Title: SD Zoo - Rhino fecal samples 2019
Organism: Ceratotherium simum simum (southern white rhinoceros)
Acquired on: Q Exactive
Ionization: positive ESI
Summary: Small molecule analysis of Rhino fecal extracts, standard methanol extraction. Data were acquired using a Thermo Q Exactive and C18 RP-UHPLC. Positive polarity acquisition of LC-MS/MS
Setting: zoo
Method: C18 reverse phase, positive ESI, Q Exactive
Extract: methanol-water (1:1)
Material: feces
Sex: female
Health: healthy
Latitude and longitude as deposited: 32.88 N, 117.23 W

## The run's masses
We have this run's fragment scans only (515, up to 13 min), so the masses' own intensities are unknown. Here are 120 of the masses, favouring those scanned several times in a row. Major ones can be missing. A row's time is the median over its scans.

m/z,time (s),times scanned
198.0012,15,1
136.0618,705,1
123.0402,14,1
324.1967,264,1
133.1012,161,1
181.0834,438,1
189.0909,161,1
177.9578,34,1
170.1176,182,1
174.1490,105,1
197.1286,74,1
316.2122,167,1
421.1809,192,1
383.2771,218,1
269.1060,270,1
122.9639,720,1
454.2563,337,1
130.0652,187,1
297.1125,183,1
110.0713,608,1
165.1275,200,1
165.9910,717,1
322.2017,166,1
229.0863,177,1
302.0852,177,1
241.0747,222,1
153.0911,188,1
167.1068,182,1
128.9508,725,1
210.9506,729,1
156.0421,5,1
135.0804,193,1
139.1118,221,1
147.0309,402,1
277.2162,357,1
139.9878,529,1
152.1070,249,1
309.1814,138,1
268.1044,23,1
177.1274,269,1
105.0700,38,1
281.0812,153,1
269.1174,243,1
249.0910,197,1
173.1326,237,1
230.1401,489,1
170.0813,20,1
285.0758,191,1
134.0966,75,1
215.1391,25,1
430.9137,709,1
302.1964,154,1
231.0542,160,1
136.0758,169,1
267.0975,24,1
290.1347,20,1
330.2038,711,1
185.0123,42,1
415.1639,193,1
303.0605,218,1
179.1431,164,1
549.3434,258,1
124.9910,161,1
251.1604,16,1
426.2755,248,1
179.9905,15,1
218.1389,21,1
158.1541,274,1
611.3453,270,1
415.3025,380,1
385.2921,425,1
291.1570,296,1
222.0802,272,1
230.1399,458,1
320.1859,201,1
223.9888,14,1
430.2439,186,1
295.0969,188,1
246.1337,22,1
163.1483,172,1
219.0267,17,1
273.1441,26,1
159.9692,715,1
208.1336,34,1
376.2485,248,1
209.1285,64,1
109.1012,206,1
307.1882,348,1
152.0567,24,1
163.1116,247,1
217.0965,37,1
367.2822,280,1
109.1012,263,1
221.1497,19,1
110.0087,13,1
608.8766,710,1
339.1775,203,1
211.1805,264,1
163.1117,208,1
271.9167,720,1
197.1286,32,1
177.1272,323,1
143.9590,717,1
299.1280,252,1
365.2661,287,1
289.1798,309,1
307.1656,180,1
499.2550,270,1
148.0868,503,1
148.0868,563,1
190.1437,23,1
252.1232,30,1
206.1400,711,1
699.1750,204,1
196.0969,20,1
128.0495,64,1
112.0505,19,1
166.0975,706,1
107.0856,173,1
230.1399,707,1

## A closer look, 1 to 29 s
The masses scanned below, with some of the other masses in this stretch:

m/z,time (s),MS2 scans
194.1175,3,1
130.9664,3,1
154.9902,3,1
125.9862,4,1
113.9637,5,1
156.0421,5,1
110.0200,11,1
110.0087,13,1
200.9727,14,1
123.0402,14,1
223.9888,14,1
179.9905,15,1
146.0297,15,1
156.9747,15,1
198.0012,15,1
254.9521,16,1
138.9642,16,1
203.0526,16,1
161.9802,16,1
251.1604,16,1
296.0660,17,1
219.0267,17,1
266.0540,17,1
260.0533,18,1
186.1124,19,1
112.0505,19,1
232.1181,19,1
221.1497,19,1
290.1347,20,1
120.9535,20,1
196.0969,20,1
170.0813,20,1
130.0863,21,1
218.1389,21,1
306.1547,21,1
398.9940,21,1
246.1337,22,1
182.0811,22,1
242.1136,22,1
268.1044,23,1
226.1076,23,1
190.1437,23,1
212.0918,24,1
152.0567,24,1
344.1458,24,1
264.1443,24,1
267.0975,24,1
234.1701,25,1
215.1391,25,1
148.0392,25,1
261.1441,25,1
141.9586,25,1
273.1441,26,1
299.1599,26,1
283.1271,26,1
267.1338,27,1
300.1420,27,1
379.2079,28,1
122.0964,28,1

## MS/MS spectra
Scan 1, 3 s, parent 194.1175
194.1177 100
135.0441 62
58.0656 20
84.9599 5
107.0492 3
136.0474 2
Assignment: [M]+ of C11H16NO2; best candidate, uncertain: (4-carboxyphenyl)methyl-trimethylazanium, C[N+](C)(C)Cc1ccc(C(=O)O)cc1. Estimated probability 0.58.
Possible structures for C11H16NO2 [M]+ (probability):
(4-carboxyphenyl)methyl-trimethylazanium, C[N+](C)(C)Cc1ccc(C(=O)O)cc1: 58%
(3-carboxyphenyl)methyl-trimethylazanium, C[N+](C)(C)Cc1cccc(C(=O)O)c1: 6%
none of these: 36%
Annotated peaks:
194.1177 C11H16NO2+ (precursor)
135.0441 C8H7O2+ (C3H9N lost)
107.0492 C7H7O+ (C4H9NO lost)
58.0656 C3H8N+

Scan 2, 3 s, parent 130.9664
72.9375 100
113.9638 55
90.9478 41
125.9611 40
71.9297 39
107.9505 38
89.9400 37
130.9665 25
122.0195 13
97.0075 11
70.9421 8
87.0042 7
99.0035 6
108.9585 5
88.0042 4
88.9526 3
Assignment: Likely inorganic or metal-containing ion. Estimated probability 0.80.

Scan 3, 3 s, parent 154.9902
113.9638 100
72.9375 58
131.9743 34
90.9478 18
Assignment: Likely inorganic or metal-containing ion. Estimated probability 0.80.

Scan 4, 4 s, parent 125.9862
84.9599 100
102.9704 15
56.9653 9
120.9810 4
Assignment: Likely calcium adduct ion: CaC3H4NO2+. Estimated probability 0.65.

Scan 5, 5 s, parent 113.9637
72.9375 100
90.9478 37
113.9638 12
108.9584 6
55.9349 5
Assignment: Likely inorganic or metal-containing ion. Estimated probability 0.80.

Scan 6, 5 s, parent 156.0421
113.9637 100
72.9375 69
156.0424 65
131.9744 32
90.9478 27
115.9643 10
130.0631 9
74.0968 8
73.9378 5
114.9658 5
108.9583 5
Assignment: Likely inorganic or metal-containing ion. A better scan would help confirm this. Estimated probability 0.78.

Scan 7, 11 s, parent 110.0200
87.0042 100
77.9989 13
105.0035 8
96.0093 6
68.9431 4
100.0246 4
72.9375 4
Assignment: Likely inorganic or metal-containing ion. A better scan would help confirm this. Estimated probability 0.90.

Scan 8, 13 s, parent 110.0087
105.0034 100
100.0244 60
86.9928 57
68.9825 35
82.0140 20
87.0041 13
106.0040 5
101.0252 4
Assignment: Likely magnesium adduct ion: MgC3H4NO2+. Estimated probability 0.96.

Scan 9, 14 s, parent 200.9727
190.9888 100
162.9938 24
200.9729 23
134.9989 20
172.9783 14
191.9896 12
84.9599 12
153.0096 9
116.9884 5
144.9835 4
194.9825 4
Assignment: Likely calcium adduct ion: CaC8H3NO3+. Estimated probability 0.93.

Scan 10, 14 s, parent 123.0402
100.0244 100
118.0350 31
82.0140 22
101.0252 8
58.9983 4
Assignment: Likely magnesium adduct ion: MgC4H7N2O+. Estimated probability 0.89.

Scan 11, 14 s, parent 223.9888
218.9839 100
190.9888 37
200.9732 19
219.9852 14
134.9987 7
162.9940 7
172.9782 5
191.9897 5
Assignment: Likely metal adduct ion. Estimated probability 0.58.

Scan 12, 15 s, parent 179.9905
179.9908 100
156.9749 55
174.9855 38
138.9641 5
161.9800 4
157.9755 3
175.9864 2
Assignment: Likely inorganic or metal-containing ion. Estimated probability 0.80.

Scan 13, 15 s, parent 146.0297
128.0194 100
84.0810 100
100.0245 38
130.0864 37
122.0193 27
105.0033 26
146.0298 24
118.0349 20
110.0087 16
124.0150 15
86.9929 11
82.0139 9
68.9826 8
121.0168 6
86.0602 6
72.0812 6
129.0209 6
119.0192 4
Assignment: Likely magnesium adduct ion: MgC3H8NO4+. Estimated probability 0.67.

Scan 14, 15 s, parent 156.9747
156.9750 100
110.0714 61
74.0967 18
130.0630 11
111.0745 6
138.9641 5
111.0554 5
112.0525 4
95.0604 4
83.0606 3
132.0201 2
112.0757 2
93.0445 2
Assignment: Not annotated.

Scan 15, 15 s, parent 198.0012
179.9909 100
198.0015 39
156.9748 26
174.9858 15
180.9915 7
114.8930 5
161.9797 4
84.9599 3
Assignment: C5H5NNaO6+; most likely C5H5NO6 as [M+Na]+. No structure assigned. Estimated probability 0.73.
Possible structures for C5H5NO6 [M+Na]+ (probability):
N=C(C(=O)O)C(C(=O)O)C(=O)O (in silico): 11%
O=C1NC(=O)C(O)(O)C(O)=C1O (in silico): 4%
none of these: 85%
Annotated peaks:
198.0015 C5H5NNaO6+ (precursor)
179.9909 C5H3NNaO5+ (H2O lost)
156.9748 C3H2NaO6+ (C2H3N lost)

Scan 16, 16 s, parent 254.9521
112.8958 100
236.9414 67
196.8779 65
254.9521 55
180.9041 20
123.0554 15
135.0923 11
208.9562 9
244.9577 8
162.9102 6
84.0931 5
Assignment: Likely inorganic or metal-containing ion. Estimated probability 0.80.

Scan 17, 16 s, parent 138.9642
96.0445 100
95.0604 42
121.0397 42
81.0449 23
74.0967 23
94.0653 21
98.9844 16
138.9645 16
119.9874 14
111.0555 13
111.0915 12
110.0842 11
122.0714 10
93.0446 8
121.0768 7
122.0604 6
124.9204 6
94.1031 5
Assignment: No annotation.

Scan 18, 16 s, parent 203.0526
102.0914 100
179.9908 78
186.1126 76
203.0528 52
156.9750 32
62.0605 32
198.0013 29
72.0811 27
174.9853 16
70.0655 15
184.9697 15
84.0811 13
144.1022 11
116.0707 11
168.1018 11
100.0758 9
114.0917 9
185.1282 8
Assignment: Not annotated.

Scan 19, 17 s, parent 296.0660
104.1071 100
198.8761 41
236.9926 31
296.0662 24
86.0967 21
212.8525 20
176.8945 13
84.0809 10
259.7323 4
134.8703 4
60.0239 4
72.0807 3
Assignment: [M+K]+ of C8H20NO6P, probably Glycero-3-phosphocholine, C[N+](C)(C)CCOP(=O)([O-])OCC(O)CO. Estimated probability 0.89.
Possible structures for C8H20NO6P [M+K]+ (probability):
Glycero-3-phosphocholine, C[N+](C)(C)CCOP(=O)([O-])OCC(O)CO: 89%
none of these: 11%
Annotated peaks:
296.0662 C8H20KNO6P+ (precursor)
236.9926 C5H11KO6P+ (piece *CCOP(=O)([O-])OCC(O)CO)
104.1071 C5H14NO+ choline
86.0967 C5H12N+
84.0809 C5H10N+

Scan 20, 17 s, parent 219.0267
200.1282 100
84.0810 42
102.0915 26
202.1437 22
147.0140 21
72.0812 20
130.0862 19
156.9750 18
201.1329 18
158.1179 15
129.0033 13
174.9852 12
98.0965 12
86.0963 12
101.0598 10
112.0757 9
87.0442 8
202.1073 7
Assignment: Not annotated.

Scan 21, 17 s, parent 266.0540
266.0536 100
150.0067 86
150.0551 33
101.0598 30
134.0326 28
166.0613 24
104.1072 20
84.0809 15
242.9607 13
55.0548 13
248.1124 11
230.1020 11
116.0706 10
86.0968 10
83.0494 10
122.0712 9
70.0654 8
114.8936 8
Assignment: [M+K]+ of C9H13N3O4; best candidate, uncertain: Deoxycytidine, N=c1ccn(C2CC(O)C(CO)O2)c(O)n1. Estimated probability 0.57.
Possible structures for C9H13N3O4 [M+K]+ (probability):
Deoxycytidine, N=c1ccn(C2CC(O)C(CO)O2)c(O)n1: 57%
none of these: 43%
Annotated peaks:
266.0536 C9H13KN3O4+ (precursor)
166.0613 C7H8N3O2+ (C2H5KO2 lost)
150.0551 C8H8NO2+
150.0067 C4H5KN3O+
122.0712 C6H8N3+
116.0706 C5H10NO2+
101.0598 C5H9O2+
86.0968 C5H12N+
84.0809 C5H10N+
83.0494 C5H7O+
70.0654 C4H8N+
55.0548 C4H7+

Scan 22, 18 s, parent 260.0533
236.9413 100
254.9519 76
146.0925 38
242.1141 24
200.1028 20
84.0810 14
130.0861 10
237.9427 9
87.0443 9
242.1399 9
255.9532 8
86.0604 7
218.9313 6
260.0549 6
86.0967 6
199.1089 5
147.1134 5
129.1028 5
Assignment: Tentative composition C6H15NO8P+. This spectrum alone may not be enough to confirm it. Some main peaks are unassigned, so the spectrum may be mixed.

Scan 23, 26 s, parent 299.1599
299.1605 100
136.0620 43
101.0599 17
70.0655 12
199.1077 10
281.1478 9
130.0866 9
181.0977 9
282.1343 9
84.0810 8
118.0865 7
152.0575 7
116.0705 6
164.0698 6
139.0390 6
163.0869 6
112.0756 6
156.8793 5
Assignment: Ion formula C14H23N2O5+; adduct and structure open. A better scan would help confirm this. Estimated probability 0.93.
Annotated peaks:
299.1605 C14H23N2O5+ (precursor)
282.1343 C14H20NO5+ (NH3 lost)
199.1077 C9H15N2O3+
181.0977 C9H13N2O2+
164.0698 C9H10NO2+
163.0869 C9H11N2O+
152.0575 C7H8N2O2+•
139.0390 C7H7O3+
130.0866 C6H12NO2+
118.0865 C5H12NO2+
116.0705 C5H10NO2+
112.0756 C6H10NO+
101.0599 C5H9O2+
84.0810 C5H10N+
70.0655 C4H8N+

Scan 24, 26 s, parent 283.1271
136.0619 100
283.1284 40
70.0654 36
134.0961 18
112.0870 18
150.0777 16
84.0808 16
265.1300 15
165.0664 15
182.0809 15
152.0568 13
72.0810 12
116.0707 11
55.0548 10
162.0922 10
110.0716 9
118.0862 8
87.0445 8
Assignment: Tentative composition C11H20N2NaO5+. This ion alone may not settle the call.

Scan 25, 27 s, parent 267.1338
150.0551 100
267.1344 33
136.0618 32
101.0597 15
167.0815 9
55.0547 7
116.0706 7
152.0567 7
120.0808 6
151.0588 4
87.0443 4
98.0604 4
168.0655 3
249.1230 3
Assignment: Tentative composition C13H19N2O4+. This ion alone may not settle the call. Estimated probability 0.89.
Annotated peaks:
267.1344 C13H19N2O4+ (precursor)
167.0815 C8H11N2O2+
150.0551 C8H8NO2+
120.0808 C8H10N+
116.0706 C5H10NO2+
101.0597 C5H9O2+
87.0443 C4H7O2+
55.0547 C4H7+

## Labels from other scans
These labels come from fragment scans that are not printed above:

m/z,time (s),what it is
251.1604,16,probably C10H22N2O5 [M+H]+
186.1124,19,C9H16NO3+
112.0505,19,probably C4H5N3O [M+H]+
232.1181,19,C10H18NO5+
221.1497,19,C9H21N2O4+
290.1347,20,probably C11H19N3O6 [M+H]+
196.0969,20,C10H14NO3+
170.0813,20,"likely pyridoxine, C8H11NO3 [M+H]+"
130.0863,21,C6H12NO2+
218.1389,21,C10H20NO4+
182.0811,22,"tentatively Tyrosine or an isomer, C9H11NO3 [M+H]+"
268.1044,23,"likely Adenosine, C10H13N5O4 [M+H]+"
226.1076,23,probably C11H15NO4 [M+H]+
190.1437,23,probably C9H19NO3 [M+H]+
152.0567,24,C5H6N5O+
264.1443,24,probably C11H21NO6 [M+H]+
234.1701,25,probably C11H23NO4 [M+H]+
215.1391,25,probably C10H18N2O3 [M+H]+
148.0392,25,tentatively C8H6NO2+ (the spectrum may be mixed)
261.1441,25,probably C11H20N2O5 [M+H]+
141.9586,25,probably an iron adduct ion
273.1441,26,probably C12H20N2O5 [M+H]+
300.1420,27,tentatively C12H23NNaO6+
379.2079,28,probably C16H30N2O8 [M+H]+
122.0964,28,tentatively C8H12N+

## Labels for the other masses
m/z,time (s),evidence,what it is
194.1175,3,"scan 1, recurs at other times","tentatively (4-carboxyphenyl)methyl-trimethylazanium, C11H16NO2 [M]+, usually a lab contaminant (perhaps background, or a peak's tail)"
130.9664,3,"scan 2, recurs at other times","probably an inorganic or metal-containing ion (perhaps background, or a peak's tail)"
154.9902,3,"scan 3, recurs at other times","probably an inorganic or metal-containing ion (perhaps background, or a peak's tail)"
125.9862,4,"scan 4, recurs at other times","probably a calcium adduct ion (perhaps background, or a peak's tail)"
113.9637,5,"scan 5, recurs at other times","probably an inorganic or metal-containing ion (perhaps background, or a peak's tail)"
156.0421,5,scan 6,probably an inorganic or metal-containing ion
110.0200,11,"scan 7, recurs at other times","probably an inorganic or metal-containing ion (perhaps background, or a peak's tail)"
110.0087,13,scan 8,probably a magnesium adduct ion
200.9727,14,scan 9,probably a calcium adduct ion
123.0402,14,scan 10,probably a magnesium adduct ion
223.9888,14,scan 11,probably a metal adduct ion
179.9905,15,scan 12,probably an inorganic or metal-containing ion
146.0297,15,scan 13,probably a magnesium adduct ion
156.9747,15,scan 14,unassigned
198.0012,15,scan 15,probably C5H5NO6 [M+Na]+
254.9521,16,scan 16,probably an inorganic or metal-containing ion
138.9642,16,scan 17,unassigned
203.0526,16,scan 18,unassigned
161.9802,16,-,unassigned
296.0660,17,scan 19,"likely Glycero-3-phosphocholine, C8H20NO6P [M+K]+"
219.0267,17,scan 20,unassigned
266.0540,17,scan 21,"tentatively Deoxycytidine, C9H13N3O4 [M+K]+"
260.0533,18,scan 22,tentatively C6H15NO8P+ (the spectrum may be mixed)
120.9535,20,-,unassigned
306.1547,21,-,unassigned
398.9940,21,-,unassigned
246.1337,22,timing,probably [M+H-H2O]+ of the molecule that gives 264.1443 (C11H21NO6)
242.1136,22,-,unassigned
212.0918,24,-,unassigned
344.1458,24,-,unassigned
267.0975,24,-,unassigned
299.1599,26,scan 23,probably C14H23N2O5+
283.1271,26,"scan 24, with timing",probably [M+Na]+ of the molecule that gives 261.1441 (C11H20N2O5)
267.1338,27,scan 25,tentatively C13H19N2O4+

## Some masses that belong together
- At 24 s, 2 masses probably come from one molecule, C11H21NO6: 264.1443 [M+H]+ and 246.1337 [M+H-H2O]+.
- At 25 s, 2 masses probably come from one molecule, C11H20N2O5: 261.1441 [M+H]+ and 283.1271 [M+Na]+.